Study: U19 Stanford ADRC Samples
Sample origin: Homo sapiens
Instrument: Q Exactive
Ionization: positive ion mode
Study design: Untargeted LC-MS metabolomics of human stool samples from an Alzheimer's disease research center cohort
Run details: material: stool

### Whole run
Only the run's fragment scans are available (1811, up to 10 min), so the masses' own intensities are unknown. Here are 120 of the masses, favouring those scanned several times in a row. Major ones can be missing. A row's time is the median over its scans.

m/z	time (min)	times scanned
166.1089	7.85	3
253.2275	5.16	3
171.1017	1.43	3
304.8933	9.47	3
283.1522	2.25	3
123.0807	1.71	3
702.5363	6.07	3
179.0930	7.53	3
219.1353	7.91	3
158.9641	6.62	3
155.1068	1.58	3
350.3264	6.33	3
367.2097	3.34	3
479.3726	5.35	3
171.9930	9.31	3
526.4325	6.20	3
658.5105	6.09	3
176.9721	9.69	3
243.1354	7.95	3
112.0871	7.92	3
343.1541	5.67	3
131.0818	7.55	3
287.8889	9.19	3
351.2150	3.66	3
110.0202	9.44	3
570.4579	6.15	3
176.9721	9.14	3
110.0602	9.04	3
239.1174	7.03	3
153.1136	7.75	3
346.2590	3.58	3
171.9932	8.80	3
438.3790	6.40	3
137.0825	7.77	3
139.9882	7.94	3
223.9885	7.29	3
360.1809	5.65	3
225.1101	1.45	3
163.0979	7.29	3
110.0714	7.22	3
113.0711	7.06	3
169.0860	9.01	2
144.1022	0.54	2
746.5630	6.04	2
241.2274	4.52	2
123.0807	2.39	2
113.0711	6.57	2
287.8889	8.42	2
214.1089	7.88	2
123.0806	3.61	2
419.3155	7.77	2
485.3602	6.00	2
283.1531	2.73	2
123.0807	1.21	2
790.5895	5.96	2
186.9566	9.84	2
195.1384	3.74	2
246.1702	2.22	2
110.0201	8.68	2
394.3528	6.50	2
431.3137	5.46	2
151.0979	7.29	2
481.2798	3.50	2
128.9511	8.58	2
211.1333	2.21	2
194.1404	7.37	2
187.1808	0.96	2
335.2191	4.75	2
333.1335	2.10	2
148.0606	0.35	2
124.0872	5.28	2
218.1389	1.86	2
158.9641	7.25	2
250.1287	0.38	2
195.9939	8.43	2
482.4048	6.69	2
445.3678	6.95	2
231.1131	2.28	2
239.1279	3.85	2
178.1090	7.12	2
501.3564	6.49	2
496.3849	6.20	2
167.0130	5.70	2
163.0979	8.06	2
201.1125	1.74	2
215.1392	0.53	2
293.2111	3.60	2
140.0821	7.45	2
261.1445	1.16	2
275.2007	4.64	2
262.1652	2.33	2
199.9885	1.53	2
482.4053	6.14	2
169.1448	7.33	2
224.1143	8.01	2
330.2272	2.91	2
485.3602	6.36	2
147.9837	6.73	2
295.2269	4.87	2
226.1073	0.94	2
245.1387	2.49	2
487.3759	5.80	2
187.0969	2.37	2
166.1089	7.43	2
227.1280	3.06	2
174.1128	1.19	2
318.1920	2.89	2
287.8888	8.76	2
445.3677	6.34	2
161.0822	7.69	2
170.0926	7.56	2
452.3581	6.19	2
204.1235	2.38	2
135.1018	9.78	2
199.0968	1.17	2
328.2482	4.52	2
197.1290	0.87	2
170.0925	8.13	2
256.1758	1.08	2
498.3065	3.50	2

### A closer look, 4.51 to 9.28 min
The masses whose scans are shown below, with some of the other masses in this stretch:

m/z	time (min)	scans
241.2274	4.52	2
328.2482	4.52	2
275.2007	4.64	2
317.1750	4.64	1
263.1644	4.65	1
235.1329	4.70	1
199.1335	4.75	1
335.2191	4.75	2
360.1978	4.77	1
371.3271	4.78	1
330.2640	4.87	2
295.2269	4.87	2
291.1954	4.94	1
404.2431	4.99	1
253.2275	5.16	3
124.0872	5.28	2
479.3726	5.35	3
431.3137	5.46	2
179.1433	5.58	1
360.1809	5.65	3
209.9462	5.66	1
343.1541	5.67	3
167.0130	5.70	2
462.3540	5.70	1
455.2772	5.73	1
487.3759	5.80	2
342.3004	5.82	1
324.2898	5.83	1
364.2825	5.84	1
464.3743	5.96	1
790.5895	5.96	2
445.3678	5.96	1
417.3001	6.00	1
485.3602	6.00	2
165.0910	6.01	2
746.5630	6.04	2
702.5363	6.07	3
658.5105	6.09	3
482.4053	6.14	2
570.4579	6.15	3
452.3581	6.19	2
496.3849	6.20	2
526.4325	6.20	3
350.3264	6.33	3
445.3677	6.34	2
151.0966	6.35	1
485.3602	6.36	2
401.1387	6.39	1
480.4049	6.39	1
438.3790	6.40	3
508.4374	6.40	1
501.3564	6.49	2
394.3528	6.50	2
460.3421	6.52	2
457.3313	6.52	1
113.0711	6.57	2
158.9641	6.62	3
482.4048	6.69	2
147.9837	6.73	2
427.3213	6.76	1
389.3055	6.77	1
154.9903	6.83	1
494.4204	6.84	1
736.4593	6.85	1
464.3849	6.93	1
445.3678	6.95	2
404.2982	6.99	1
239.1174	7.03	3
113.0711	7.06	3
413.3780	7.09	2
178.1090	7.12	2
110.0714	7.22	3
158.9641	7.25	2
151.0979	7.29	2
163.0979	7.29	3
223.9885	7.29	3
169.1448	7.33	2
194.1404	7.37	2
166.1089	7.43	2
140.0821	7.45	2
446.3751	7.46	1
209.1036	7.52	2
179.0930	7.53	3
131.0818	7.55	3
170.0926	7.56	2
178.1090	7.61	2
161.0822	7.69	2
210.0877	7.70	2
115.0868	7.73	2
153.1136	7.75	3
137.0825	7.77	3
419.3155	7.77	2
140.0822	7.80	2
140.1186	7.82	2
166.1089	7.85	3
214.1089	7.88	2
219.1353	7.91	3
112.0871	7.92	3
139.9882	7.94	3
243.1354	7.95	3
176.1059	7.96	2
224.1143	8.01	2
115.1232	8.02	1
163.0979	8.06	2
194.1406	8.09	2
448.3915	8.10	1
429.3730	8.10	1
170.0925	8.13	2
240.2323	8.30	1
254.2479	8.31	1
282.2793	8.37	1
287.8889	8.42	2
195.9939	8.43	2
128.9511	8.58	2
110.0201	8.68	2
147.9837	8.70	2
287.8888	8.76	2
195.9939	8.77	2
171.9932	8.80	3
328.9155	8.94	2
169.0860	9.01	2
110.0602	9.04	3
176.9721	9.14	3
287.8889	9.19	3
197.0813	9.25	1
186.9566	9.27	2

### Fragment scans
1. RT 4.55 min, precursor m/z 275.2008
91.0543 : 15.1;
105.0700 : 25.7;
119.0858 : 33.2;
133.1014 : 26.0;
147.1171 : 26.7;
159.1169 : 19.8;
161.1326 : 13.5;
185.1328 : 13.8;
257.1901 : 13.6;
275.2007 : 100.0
Composition C18H27O2+; not identified further. Confidence 1.00. Class: Fatty Acyls.
Peaks: 91.0543 = C7H7+; 105.0700 = C8H9+; 119.0858 = C9H11+; 133.1014 = C10H13+; 147.1171 = C11H15+; 159.1169 = C12H15+; 161.1326 = C12H17+; 185.1328 = C14H17+ (C4H10O2 lost); 257.1901 = C18H25O+ (H2O lost); 275.2007 = C18H27O2+ precursor

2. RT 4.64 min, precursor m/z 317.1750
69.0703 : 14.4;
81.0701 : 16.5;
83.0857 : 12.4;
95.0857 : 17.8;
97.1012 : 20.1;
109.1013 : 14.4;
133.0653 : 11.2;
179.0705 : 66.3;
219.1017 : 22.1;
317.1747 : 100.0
Composition C19H25O4+; not identified further. Confidence 0.99.
Peaks: 69.0703 = C5H9+; 81.0701 = C6H9+; 83.0857 = C6H11+; 95.0857 = C7H11+; 97.1012 = C7H13+; 109.1013 = C8H13+; 133.0653 = C9H9O+; 179.0705 = C10H11O3+; 219.1017 = C13H15O3+ (C6H10O lost); 317.1747 = C19H25O4+ precursor

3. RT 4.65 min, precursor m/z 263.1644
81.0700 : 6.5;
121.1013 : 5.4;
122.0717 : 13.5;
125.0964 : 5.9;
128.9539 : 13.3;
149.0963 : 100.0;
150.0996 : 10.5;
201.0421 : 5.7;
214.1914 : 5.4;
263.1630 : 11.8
Best ion formula, uncertain: C16H23O3+. Confidence 0.86.
Peaks: 81.0700 = C6H9+; 121.1013 = C9H13+; 125.0964 = C8H13O+; 149.0963 = C10H13O+; 263.1630 = C16H23O3+ precursor

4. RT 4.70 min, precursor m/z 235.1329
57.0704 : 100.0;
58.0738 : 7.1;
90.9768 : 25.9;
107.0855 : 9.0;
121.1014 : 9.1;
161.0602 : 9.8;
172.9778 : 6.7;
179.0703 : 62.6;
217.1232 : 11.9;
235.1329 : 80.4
C14H19O3+; most likely C14H18O3 as [M+H]+. No structure assigned. Confidence 0.93.
Peaks: 57.0704 = C4H9+; 107.0855 = C8H11+; 121.1014 = C9H13+; 161.0602 = C10H9O2+ (C4H10O lost); 179.0703 = C10H11O3+ (C4H8 lost); 217.1232 = C14H17O2+ (H2O lost); 235.1329 = C14H19O3+ precursor
Ranked candidates for C14H18O3 [M+H]+: 0.09 7-tert-butyl-5,8-dihydroxy-3,4-dihydro-2H-naphthalen-1-one, CC(C)(C)c1cc(O)c2c(c1O)C(=O)CCC2; 0.04 1-(3-acetyl-5-tert-butyl-2-hydroxyphenyl)ethanone, CC(=O)c1cc(C(C)(C)C)cc(C(C)=O)c1O; 0.04 CC(C)(C)c1cc(C(=O)O)c(O)c2c1CCC2; 0.83 not listed

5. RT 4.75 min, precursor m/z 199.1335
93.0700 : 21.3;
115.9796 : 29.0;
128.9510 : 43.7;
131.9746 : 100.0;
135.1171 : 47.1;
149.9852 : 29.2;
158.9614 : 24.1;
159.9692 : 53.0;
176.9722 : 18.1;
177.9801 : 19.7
Best ion formula, uncertain: C11H19O3+. May be an in-source fragment. Some main peaks are unassigned, so the spectrum may be mixed.

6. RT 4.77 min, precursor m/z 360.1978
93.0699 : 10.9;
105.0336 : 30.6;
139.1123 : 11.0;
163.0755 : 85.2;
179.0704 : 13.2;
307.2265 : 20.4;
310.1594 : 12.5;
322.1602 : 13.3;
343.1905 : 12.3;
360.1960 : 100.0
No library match. Formula candidates: C24H26NO2+, score 0.43; C12H30N3O9+, score 0.16; C21H27FNO3+, score 0.12. By mass alone: 139.1123 C9H15O+, 93.0699 C7H9+.

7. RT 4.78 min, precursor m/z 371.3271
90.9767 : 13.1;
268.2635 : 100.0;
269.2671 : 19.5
Composition C21H43N2O3+; not identified further. Confidence 0.99.
Peaks: 268.2635 = C17H34NO+

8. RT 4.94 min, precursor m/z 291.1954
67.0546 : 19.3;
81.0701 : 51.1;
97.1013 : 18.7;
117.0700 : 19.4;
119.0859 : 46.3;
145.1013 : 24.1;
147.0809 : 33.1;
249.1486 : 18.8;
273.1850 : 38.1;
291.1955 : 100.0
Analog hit: FA 18:3;O2 | [M+H-H2O]+ | delta -2.0157 | -H2. 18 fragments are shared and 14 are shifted. Ion formula C18H27O3+. Treat the relationship as a lead only.
Peaks: 67.0546 = C5H7+; 81.0701 = C6H9+; 97.1013 = C7H13+; 117.0700 = C9H9+; 119.0859 = C9H11+; 145.1013 = C11H13+; 147.0809 = C10H11O+; 273.1850 = C18H25O2+ (H2O lost); 291.1955 = C18H27O3+ precursor

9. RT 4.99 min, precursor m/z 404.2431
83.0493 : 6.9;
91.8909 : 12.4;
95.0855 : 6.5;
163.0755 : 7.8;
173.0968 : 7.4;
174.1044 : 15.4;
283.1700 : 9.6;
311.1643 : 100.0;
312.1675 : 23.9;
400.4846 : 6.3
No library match. Formula candidates: C23H34NO5+, score 0.49. By mass alone: 95.0855 C7H11+, 83.0493 C5H7O+.

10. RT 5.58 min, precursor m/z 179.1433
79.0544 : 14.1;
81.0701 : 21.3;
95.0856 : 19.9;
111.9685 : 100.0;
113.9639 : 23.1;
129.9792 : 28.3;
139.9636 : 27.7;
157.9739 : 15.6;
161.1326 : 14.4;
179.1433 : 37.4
Composition C12H19O+; not identified further. Some main peaks are unassigned, so the spectrum may be mixed.

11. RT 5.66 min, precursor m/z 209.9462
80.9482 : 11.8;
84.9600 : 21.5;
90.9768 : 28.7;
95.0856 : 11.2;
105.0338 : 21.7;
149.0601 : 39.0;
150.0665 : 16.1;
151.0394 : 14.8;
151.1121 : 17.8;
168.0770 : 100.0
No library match. Formula: undetermined.

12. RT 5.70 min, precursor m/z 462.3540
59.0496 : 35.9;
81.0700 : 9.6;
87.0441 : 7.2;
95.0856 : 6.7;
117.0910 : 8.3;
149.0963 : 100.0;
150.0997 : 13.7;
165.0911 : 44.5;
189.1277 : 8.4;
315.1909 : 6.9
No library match. Formula: undetermined. By mass alone: 149.0963 C10H13O+, 117.0910 C6H13O2+, 95.0856 C7H11+, 87.0441 C4H7O2+, 81.0700 C6H9+, 59.0496 C3H7O+.

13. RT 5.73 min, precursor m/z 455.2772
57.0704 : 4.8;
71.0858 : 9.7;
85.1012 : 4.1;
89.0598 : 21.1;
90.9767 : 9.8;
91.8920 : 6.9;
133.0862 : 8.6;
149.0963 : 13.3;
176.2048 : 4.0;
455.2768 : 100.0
Composition C26H40NaO5+; not identified further. Another ion of the same compound would help confirm this. Confidence 0.98.
Peaks: 57.0704 = C4H9+; 71.0858 = C5H11+; 85.1012 = C6H13+; 149.0963 = C10H13O+; 455.2768 = C26H40NaO5+ precursor

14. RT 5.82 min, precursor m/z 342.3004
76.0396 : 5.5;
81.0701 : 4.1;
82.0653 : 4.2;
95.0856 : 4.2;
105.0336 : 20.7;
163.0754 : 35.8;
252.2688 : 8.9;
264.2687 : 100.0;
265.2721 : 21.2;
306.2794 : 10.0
Tentative: Cer 18:1;O2/2:0 (C20H39NO3, [M+H]+). Double-bond positions are not determined. Compound class: ceramide.
Peaks: 81.0701 = C6H9+; 82.0653 = C5H8N+; 95.0856 = C7H11+; 252.2688 = C17H34N+ (C3H6O3 lost); 264.2687 = C18H34N+ (C2H6O3 lost); 306.2794 = C20H36NO+ (2 H2O lost)

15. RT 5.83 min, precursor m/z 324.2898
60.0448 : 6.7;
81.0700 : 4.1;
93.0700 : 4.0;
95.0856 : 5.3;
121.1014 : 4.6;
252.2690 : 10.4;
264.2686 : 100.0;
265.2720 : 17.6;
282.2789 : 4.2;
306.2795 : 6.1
Appears at about the same time as scan 14, and together they fit one molecule, C20H39NO3, as [M+H]+ there and [M+H-H2O]+ here. Lipid Cer 18:1;O2/2:0 (C20H39NO3, [M+H-H2O]+), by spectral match. Double-bond positions are not determined. (ceramide).
Peaks: 60.0448 = C2H6NO+; 81.0700 = C6H9+; 93.0700 = C7H9+; 95.0856 = C7H11+; 121.1014 = C9H13+; 252.2690 = C17H34N+ (C3H4O2 lost); 264.2686 = C18H34N+ (C2H4O2 lost); 282.2789 = C18H36NO+ (C2H2O lost); 306.2795 = C20H36NO+ (H2O lost)

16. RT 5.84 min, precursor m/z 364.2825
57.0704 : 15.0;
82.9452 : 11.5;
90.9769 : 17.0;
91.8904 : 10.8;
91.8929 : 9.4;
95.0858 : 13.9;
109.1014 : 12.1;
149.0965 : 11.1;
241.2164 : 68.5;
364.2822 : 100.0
Appears at about the same time as scan 14, and together they fit one molecule, C20H39NO3, as [M+H]+ there and [M+Na]+ here. Likely the lipid Cer 20:1;O2 (C20H39NO3, [M+Na]+). Another ion of the same compound would help confirm this. Confidence 0.76.
Peaks: 57.0704 = C4H9+; 95.0858 = C7H11+; 109.1014 = C8H13+; 149.0965 = C10H13O+; 241.2164 = C15H29O2+; 364.2822 = C20H39NNaO3+ precursor

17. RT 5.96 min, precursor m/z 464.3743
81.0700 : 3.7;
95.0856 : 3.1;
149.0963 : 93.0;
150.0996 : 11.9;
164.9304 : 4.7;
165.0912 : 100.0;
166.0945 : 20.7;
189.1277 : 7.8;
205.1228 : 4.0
Best ion formula, uncertain: C28H50NO4+. Confidence 0.80.
Peaks: 149.0963 = C10H13O+; 165.0912 = C10H13O2+; 189.1277 = C13H17O+; 205.1228 = C13H17O2+
Ranked candidates for C28H46O4 [M+NH4]+: 0.06 CCC(Oc1c(C)c(C)c2c(c1C)CCC(C)(CCCC(C)CCCC(C)C)O2)C(=O)O; 0.04 CCOC(=O)CCC(C)CCCC(C)CCCC1(C)CCc2c(C)c(O)c(C)c(C)c2O1 (in silico); 0.90 not listed

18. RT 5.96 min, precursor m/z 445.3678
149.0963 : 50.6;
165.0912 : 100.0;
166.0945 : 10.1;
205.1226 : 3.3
C29H49O3+; most likely C29H48O3 as [M+H]+. No structure assigned. Confidence 0.80. Class: Prenol lipids.
Peaks: 149.0963 = C10H13O+; 165.0912 = C10H13O2+
Ranked candidates for C29H48O3 [M+H]+: 0.06 Cc1c(C)c2c(c(C)c1O)CC(=O)C(C)(CCCC(C)CCCC(C)CCCC(C)C)O2; 0.03 Cc1c(C)c2c(c(C)c1O)CCC(C)(CCCC(C)CCCC(C)CCCC(C)C=O)O2 (in silico); 0.03 Cc1c(C)c2c(c(C)c1O)CCC(C)(C(=O)CCC(C)CCCC(C)CCCC(C)C)O2 (in silico); 0.88 not listed

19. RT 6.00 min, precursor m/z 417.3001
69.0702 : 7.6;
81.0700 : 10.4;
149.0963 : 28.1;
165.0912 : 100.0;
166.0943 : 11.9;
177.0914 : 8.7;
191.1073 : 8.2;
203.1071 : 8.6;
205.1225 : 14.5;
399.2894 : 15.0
Composition C26H41O4+; not identified further. Confidence 1.00. Class: Prenol lipids.
Peaks: 69.0702 = C5H9+; 81.0700 = C6H9+; 149.0963 = C10H13O+; 165.0912 = C10H13O2+; 177.0914 = C11H13O2+; 191.1073 = C12H15O2+; 203.1071 = C13H15O2+; 205.1225 = C13H17O2+; 399.2894 = C26H39O3+ (H2O lost)

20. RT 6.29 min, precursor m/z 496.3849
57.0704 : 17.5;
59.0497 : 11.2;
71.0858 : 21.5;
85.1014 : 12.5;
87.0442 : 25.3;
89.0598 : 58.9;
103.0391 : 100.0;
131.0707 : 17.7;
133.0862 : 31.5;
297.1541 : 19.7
C25H54NO8+; most likely C25H50O8 as [M+NH4]+. No structure assigned. Confidence 0.95. Class: Carboxylic acids and derivatives.
Peaks: 57.0704 = C4H9+; 59.0497 = C3H7O+; 71.0858 = C5H11+; 85.1014 = C6H13+; 87.0442 = C4H7O2+; 89.0598 = C4H9O2+; 103.0391 = C4H7O3+; 131.0707 = C6H11O3+; 133.0862 = C6H13O3+; 297.1541 = C12H25O8+
Ranked candidates for C25H50O8 [M+NH4]+: 0.09 CCCCCCCCCCCCCOCCOCCOCCOCCOCCOCC(=O)O; 0.03 CCCCCCCCCCCCCOC(=O)COCCOCCOCCOCCOCCO (in silico); 0.88 not listed

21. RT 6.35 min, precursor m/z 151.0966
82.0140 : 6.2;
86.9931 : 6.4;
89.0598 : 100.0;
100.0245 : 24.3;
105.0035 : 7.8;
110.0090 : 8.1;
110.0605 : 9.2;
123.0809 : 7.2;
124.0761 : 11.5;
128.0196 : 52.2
Composition C6H15O4+; not identified further. Confidence 0.99. Class: Organooxygen compounds. May be an in-source fragment.
Peaks: 89.0598 = C4H9O2+ (C2H6O2 lost)

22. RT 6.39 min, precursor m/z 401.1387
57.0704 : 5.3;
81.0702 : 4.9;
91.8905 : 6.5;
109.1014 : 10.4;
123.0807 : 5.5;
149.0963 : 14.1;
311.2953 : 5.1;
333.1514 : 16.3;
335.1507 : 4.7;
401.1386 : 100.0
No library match. Formula: undetermined. By mass alone: 149.0963 C10H13O+, 123.0807 C8H11O+, 109.1014 C8H13+, 81.0702 C6H9+, 57.0704 C4H9+.

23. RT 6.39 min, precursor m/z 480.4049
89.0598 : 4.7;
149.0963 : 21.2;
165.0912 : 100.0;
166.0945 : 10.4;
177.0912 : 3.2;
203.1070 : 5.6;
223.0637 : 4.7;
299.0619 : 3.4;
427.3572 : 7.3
C29H54NO4+; most likely C29H50O4 as [M+NH4]+. No structure assigned. Confidence 0.97. Class: Prenol lipids.
Peaks: 149.0963 = C10H13O+; 165.0912 = C10H13O2+; 203.1070 = C13H15O2+; 427.3572 = C29H47O2+ (2 H2O + NH3 lost)
Ranked candidates for C29H50O4 [M+NH4]+: 0.07 Cc1c(C)c2c(c(C)c1O)CC(O)C(C)(CCCC(C)CCCC(C)CCCC(C)CO)O2 (in silico); 0.05 Cc1c(C)c2c(c(C)c1O)CCC(C)(CCCC(C)CC(O)CC(C)CCCC(C)(C)O)O2; 0.04 Cc1c(C)c2c(c(C)c1O)CC(OO)C(C)(CCCC(C)CCCC(C)CCCC(C)C)O2; 0.04 Cc1c(C)c2c(c(C)c1O)CCC(C)(CCCC(C)CCCC(C)(O)CCCC(C)(C)O)O2; 0.80 not listed

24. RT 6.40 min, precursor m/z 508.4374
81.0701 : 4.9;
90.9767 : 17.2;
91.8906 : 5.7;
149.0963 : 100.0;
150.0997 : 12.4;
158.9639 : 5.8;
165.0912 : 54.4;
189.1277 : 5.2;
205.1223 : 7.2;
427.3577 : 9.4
Composition C31H58NO4+; not identified further. Confidence 0.93. Class: Prenol lipids.
Peaks: 81.0701 = C6H9+; 149.0963 = C10H13O+; 165.0912 = C10H13O2+; 189.1277 = C13H17O+; 205.1223 = C13H17O2+; 427.3577 = C29H47O2+

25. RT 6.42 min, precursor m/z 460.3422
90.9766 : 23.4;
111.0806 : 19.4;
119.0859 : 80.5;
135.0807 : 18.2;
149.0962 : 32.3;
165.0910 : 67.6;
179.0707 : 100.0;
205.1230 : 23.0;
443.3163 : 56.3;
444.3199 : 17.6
Composition C28H46NO4+; not identified further. Confidence 0.99.
Peaks: 111.0806 = C7H11O+; 119.0859 = C9H11+; 135.0807 = C9H11O+; 149.0962 = C10H13O+; 165.0910 = C10H13O2+; 179.0707 = C10H11O3+; 205.1230 = C13H17O2+; 443.3163 = C28H43O4+ (NH3 lost)

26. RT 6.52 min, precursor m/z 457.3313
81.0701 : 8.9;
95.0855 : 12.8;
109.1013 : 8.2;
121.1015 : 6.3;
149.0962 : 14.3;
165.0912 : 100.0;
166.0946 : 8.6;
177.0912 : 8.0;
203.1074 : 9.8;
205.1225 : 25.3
Composition C29H45O4+; not identified further. Confidence 1.00. Class: Prenol lipids.
Peaks: 81.0701 = C6H9+; 95.0855 = C7H11+; 109.1013 = C8H13+; 121.1015 = C9H13+; 149.0962 = C10H13O+; 165.0912 = C10H13O2+; 177.0912 = C11H13O2+; 203.1074 = C13H15O2+; 205.1225 = C13H17O2+

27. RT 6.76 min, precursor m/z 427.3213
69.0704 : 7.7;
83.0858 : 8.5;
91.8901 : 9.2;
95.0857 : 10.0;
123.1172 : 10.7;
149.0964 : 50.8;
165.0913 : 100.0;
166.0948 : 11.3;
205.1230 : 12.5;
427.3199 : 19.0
Best ion formula, uncertain: C28H43O3+. Confidence 0.68.
Peaks: 69.0704 = C5H9+; 83.0858 = C6H11+; 95.0857 = C7H11+; 123.1172 = C9H15+; 149.0964 = C10H13O+; 165.0913 = C10H13O2+; 205.1230 = C13H17O2+; 427.3199 = C28H43O3+ precursor

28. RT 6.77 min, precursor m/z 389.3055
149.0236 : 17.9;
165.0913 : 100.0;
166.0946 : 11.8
C25H41O3+; most likely C25H40O3 as [M+H]+. No structure assigned. Confidence 0.90. Class: Benzopyrans.
Peaks: 149.0236 = C8H5O3+; 165.0913 = C10H13O2+
Ranked candidates for C25H40O3 [M+H]+: 0.45 CC(=O)C(C)CCCC(C)CCCC1(C)CCc2c(C)c(O)c(C)c(C)c2O1; 0.04 CCCCCCCCCCC1(C)CCc2c(C)c(OC(C)=O)c(C)c(C)c2O1; 0.03 Cc1c(C)c2c(c(C)c1O)CCC(C)(CCCC(C)CCCC(C)CC=O)O2 (in silico); 0.48 not listed

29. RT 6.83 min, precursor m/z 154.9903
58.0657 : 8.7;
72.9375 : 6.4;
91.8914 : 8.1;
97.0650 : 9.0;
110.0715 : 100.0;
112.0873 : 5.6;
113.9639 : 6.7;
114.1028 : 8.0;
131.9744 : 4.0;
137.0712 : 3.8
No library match. Formula: undetermined.

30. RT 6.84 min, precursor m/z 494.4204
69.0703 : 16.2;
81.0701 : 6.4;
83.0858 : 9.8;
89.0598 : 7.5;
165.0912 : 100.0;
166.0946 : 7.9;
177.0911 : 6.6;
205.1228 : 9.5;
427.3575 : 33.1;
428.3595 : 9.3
C30H56NO4+; most likely C30H52O4 as [M+NH4]+. No structure assigned. Confidence 0.97. Class: Prenol lipids.
Peaks: 69.0703 = C5H9+; 81.0701 = C6H9+; 83.0858 = C6H11+; 165.0912 = C10H13O2+; 177.0911 = C11H13O2+; 205.1228 = C13H17O2+; 427.3575 = C29H47O2+

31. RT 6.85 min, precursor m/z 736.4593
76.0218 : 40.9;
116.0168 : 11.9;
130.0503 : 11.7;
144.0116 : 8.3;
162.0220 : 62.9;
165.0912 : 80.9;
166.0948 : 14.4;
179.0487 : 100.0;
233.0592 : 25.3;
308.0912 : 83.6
C39H66N3O8S+; most likely C39H65N3O8S as [M+H]+. No structure assigned. Confidence 0.95.
Peaks: 76.0218 = C2H6NS+; 116.0168 = C4H6NOS+; 130.0503 = C5H8NO3+; 144.0116 = C5H6NO2S+; 162.0220 = C5H8NO3S+; 165.0912 = C10H13O2+

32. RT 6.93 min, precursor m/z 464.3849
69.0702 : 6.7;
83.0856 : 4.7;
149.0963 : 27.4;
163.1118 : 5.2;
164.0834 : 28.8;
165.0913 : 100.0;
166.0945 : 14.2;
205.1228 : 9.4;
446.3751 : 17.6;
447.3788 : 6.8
C27H50N3O3+ fits the precursor's mass; [M+H]+ of C27H49N3O3. Structure not assigned.
Peaks: 69.0702 = C5H9+; 83.0856 = C6H11+; 149.0963 = C10H13O+; 163.1118 = C11H15O+; 164.0834 = C10H12O2+•; 165.0913 = C10H13O2+; 205.1228 = C13H17O2+; 446.3751 = C27H48N3O2+ (H2O lost)

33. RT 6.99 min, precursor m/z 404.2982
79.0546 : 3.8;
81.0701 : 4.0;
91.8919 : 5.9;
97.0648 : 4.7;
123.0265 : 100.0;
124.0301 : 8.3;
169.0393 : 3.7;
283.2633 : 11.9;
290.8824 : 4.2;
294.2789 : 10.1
Best ion formula, uncertain: C25H42NOS+. Confidence 0.80.
Peaks: 81.0701 = C6H9+; 97.0648 = C6H9O+; 123.0265 = C7H7S+; 294.2789 = C19H36NO+
Ranked candidates for C25H41NOS [M+H]+: 0.24 CC1CCC(C(C)(C)N2CC(C(C)C)C(C)(CSc3ccccc3)C2)C(O)C1; 0.76 not listed

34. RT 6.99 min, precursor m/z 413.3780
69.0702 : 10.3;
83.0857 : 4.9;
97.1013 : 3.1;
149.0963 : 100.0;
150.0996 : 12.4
Composition C29H49O+; not identified further. Confidence 0.99. Class: Prenol lipids.
Peaks: 69.0702 = C5H9+; 83.0857 = C6H11+; 149.0963 = C10H13O+

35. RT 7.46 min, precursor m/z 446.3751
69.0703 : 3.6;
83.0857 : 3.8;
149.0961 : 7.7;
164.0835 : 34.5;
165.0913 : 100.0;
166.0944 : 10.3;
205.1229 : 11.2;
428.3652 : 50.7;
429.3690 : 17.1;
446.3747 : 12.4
Formula C27H47N3O2 ([M+H]+), rings plus double bonds: 6. No structure assigned.
Peaks: 149.0961 = C10H13O+; 164.0835 = C10H12O2+•; 165.0913 = C10H13O2+; 205.1229 = C13H17O2+; 428.3652 = C27H46N3O+ (H2O lost); 446.3747 = C27H48N3O2+ precursor

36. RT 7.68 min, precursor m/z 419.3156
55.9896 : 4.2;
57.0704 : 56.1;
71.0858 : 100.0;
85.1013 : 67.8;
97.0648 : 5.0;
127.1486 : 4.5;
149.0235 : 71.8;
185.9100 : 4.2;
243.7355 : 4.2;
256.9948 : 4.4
Level 2: Diisononyl phthalate | C26H42O4 | [M+H]+ | C(CCCOC(=O)c1ccccc1C(=O)OCCCCCCC(C)C)CCC(C)C Alternative with the same formula: Maxacalcitol (C=C1C(=CC=C2CCCC3(C)C2CCC3C(C)OCCC(C)(C)O)CC(O)CC1O). Compound class: Benzene and substituted derivatives.
Peaks: 57.0704 = C4H9+; 71.0858 = C5H11+; 85.1013 = C6H13+; 149.0235 = C8H5O3+

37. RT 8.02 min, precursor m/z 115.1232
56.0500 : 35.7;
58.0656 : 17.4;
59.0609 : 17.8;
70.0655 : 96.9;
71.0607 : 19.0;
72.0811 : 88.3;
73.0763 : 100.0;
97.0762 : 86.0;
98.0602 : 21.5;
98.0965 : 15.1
C6H15N2+; most likely C6H14N2 as [M+H]+. No structure assigned. Confidence 0.95.
Peaks: 56.0500 = C3H6N+ (C3H9N lost); 58.0656 = C3H8N+ (C3H7N lost); 59.0609 = C2H7N2+ (C4H8 lost); 70.0655 = C4H8N+ (C2H7N lost); 71.0607 = C3H7N2+ (C3H8 lost); 72.0811 = C4H10N+ (C2H5N lost); 73.0763 = C3H9N2+ (C3H6 lost); 98.0965 = C6H12N+ (NH3 lost)

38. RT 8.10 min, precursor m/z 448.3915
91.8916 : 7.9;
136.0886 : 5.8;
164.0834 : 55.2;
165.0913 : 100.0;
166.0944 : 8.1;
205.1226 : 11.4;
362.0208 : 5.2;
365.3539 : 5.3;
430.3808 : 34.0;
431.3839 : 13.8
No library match. Formula candidates: C25H55NO3P+, score 0.32; C27H50N3O2+, score 0.09. Neutral losses: H2O to 430.3808.

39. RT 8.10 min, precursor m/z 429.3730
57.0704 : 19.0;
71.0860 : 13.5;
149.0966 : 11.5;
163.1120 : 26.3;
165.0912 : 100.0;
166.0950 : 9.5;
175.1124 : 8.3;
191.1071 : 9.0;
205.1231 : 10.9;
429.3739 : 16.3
Composition C29H49O2+; not identified further. Confidence 0.92.
Peaks: 57.0704 = C4H9+; 71.0860 = C5H11+; 149.0966 = C10H13O+; 163.1120 = C11H15O+; 165.0912 = C10H13O2+; 175.1124 = C12H15O+; 191.1071 = C12H15O2+; 205.1231 = C13H17O2+; 429.3739 = C29H49O2+ precursor

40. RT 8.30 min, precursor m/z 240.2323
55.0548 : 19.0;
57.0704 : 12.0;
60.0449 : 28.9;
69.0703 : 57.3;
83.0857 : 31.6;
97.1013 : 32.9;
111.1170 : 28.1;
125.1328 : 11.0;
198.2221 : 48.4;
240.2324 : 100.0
Composition C15H30NO+; not identified further. Confidence 1.00.
Peaks: 55.0548 = C4H7+; 57.0704 = C4H9+; 60.0449 = C2H6NO+; 69.0703 = C5H9+; 83.0857 = C6H11+; 97.1013 = C7H13+; 111.1170 = C8H15+; 125.1328 = C9H17+; 198.2221 = C13H28N+ (C2H2O lost); 240.2324 = C15H30NO+ precursor

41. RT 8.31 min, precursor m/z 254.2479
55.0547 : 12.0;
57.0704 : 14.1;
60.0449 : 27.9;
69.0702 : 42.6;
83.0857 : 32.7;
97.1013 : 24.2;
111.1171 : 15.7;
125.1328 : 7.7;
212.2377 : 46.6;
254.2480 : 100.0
C16H32NO+; most likely C16H31NO as [M+H]+. No structure assigned. Confidence 0.82.
Peaks: 55.0547 = C4H7+; 57.0704 = C4H9+; 60.0449 = C2H6NO+; 69.0702 = C5H9+; 83.0857 = C6H11+; 97.1013 = C7H13+; 111.1171 = C8H15+; 125.1328 = C9H17+; 212.2377 = C14H30N+ (C2H2O lost); 254.2480 = C16H32NO+ precursor

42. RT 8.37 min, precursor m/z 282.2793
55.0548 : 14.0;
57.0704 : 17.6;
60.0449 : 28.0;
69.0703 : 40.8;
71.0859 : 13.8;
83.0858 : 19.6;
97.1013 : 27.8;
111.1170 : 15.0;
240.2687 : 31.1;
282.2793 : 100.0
Composition C18H36NO+; not identified further. Confidence 1.00.
Peaks: 55.0548 = C4H7+; 57.0704 = C4H9+; 60.0449 = C2H6NO+; 69.0703 = C5H9+; 71.0859 = C5H11+; 83.0858 = C6H11+; 97.1013 = C7H13+; 111.1170 = C8H15+; 240.2687 = C16H34N+ (C2H2O lost); 282.2793 = C18H36NO+ precursor
Ranked candidates: 0.09 CCCCCCC=CCCCCCCCCNC(C)=O as [M+H]+ (in silico); 0.03 N-[(2S,3R)-3-hydroxyhexadecan-2-yl]acetamide, CCCCCCCCCCCCCC(O)C(C)NC(C)=O as [M+H-H2O]+; 0.88 not listed

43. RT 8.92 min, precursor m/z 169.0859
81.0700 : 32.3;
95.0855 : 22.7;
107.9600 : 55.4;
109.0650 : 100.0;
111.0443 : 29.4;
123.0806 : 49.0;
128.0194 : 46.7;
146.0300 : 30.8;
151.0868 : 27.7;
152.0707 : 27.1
C9H13O3+; most likely C9H12O3 as [M+H]+. No structure assigned. Confidence 0.94.
Peaks: 81.0700 = C6H9+ (C3H4O3 lost); 95.0855 = C7H11+ (C2H2O3 lost); 109.0650 = C7H9O+ (C2H4O2 lost); 111.0443 = C6H7O2+ (C3H6O lost); 123.0806 = C8H11O+ (CH2O2 lost)

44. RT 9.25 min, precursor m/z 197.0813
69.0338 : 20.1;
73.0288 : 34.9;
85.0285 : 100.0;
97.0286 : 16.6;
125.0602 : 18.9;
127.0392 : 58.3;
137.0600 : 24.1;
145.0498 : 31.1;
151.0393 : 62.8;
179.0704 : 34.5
Level 4: C10H12O4 | [M+H]+.
Peaks: 69.0338 = C4H5O+; 73.0288 = C3H5O2+; 85.0285 = C4H5O2+; 97.0286 = C5H5O2+; 125.0602 = C7H9O2+ (C3H4O2 lost); 127.0392 = C6H7O3+ (C4H6O lost); 137.0600 = C8H9O2+ (C2H4O2 lost); 145.0498 = C6H9O4+ (C4H4 lost); 151.0393 = C8H7O3+ (C2H6O lost); 179.0704 = C10H11O3+ (H2O lost)

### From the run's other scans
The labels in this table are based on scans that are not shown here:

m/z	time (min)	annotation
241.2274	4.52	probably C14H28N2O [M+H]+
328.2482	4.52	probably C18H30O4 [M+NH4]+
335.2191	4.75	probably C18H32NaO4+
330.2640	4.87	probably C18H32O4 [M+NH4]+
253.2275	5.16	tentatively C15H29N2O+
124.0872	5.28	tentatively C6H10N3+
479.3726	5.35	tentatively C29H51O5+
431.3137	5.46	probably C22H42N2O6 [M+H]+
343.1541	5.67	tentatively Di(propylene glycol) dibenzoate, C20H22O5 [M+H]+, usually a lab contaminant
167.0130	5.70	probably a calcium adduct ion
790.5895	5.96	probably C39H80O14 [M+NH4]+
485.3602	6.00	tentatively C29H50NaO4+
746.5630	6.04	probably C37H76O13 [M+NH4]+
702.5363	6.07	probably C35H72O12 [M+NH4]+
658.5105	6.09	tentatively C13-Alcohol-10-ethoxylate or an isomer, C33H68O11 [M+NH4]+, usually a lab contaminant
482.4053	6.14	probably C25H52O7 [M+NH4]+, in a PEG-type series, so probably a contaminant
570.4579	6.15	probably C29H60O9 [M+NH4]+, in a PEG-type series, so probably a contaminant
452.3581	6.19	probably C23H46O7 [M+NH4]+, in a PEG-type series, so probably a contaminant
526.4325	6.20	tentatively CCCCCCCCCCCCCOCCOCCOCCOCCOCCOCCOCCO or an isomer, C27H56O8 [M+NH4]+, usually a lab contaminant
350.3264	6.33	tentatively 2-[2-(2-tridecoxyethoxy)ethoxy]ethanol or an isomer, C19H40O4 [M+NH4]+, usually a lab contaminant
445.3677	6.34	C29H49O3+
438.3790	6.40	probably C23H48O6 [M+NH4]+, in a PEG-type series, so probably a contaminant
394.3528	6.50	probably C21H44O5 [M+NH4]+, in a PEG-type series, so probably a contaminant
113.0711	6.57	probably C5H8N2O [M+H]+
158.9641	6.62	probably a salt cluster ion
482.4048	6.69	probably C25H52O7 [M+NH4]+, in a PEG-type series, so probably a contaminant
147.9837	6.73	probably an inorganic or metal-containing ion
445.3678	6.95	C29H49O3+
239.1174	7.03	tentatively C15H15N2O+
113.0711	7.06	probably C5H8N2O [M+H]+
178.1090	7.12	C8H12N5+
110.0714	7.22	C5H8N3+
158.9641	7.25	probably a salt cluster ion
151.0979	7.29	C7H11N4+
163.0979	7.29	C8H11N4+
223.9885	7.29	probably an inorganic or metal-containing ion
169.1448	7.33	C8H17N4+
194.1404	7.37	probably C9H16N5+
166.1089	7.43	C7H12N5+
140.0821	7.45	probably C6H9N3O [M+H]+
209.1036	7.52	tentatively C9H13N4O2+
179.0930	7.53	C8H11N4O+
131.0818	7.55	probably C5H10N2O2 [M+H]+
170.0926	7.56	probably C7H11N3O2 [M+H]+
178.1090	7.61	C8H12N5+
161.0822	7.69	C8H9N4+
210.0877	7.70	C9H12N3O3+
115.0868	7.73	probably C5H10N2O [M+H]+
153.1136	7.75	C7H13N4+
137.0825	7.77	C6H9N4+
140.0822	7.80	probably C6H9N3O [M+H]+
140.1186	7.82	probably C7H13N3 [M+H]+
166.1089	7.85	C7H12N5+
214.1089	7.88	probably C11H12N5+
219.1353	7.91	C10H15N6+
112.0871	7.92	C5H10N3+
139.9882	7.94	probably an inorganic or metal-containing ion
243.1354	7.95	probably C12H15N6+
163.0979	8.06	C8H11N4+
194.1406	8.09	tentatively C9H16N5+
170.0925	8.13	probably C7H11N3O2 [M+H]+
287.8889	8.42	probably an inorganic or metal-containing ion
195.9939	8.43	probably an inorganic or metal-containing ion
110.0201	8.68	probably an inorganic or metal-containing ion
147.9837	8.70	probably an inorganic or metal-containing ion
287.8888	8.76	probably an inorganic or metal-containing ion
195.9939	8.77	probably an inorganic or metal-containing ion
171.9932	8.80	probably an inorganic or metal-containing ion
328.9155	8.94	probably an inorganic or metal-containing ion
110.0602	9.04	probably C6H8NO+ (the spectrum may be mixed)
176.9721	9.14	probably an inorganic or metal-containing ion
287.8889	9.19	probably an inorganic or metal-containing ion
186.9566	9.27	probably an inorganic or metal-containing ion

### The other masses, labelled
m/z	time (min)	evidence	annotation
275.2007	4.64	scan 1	C18H27O2+
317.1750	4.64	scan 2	C19H25O4+
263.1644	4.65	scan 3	tentatively C16H23O3+
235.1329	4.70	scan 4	probably C14H18O3 [M+H]+
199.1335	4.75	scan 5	tentatively C11H19O3+ (the spectrum may be mixed)
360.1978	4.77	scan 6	unlabelled
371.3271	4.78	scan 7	C21H43N2O3+
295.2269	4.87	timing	probably [M+H-H2O]+ of the molecule that gives 330.2640 (C18H32O4)
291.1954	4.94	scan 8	C18H27O3+
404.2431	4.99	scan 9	unlabelled
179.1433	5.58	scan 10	probably C12H19O+ (the spectrum may be mixed)
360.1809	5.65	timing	probably [M+NH4]+ of the molecule that gives 343.1541 (tentatively Di(propylene glycol) dibenzoate), usually a lab contaminant
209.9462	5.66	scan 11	unlabelled
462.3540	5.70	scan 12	unlabelled
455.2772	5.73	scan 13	probably C26H40NaO5+
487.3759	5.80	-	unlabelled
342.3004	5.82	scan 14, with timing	probably [M+H]+ of the molecule that gives 364.2825 (likely Cer 20:1;O2)
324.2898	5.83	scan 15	putatively Cer 18:1;O2/2:0, C20H39NO3 [M+H-H2O]+
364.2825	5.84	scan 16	likely Cer 20:1;O2, C20H39NO3 [M+Na]+
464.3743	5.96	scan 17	tentatively C28H50NO4+
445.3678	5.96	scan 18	probably C29H48O3 [M+H]+
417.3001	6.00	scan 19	C26H41O4+
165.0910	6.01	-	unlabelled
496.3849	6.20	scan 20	probably C25H50O8 [M+NH4]+, in a PEG-type series, so probably a contaminant
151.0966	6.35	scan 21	C6H15O4+
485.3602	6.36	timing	probably [M+Na]+ of the molecule that gives 480.4049 (C29H50O4)
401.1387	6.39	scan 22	unlabelled
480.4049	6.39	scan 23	probably C29H50O4 [M+NH4]+
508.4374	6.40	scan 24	C31H58NO4+
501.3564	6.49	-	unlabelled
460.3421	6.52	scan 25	C28H46NO4+
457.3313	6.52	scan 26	C29H45O4+
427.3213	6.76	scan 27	tentatively C28H43O3+
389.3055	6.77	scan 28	probably C25H40O3 [M+H]+
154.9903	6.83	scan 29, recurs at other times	unlabelled (perhaps background, or a peak's tail)
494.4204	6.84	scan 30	probably C30H52O4 [M+NH4]+
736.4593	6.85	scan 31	probably C39H65N3O8S [M+H]+
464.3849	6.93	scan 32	probably C27H49N3O3 [M+H]+
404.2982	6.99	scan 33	tentatively C25H42NOS+
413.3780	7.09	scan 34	C29H49O+
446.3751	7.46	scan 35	probably C27H47N3O2 [M+H]+
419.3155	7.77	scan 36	putatively Diisononyl phthalate or an isomer, C26H42O4 [M+H]+, usually a lab contaminant
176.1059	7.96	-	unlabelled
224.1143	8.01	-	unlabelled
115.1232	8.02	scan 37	probably C6H14N2 [M+H]+
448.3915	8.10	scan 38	unlabelled
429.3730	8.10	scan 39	C29H49O2+
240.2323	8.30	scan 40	C15H30NO+
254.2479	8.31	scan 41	probably C16H31NO [M+H]+
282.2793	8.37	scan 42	C18H36NO+
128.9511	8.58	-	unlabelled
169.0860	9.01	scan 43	probably C9H12O3 [M+H]+
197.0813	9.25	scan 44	probably C10H12O4 [M+H]+

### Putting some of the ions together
- At 4.87 min, 2 masses probably come from one molecule, C18H32O4: 330.2640 [M+NH4]+ and 295.2269 [M+H-H2O]+.
- At 5.67 min, 2 masses probably come from one molecule, tentatively Di(propylene glycol) dibenzoate (C20H22O5), usually a lab contaminant: 343.1541 [M+H]+ and 360.1809 [M+NH4]+.
- At 5.84 min, 2 masses probably come from one molecule, likely Cer 20:1;O2 (C20H39NO3): 364.2825 [M+Na]+ and 342.3004 [M+H]+.
- At 6.39 min, 2 masses probably come from one molecule, C29H50O4: 480.4049 [M+NH4]+ and 485.3602 [M+Na]+.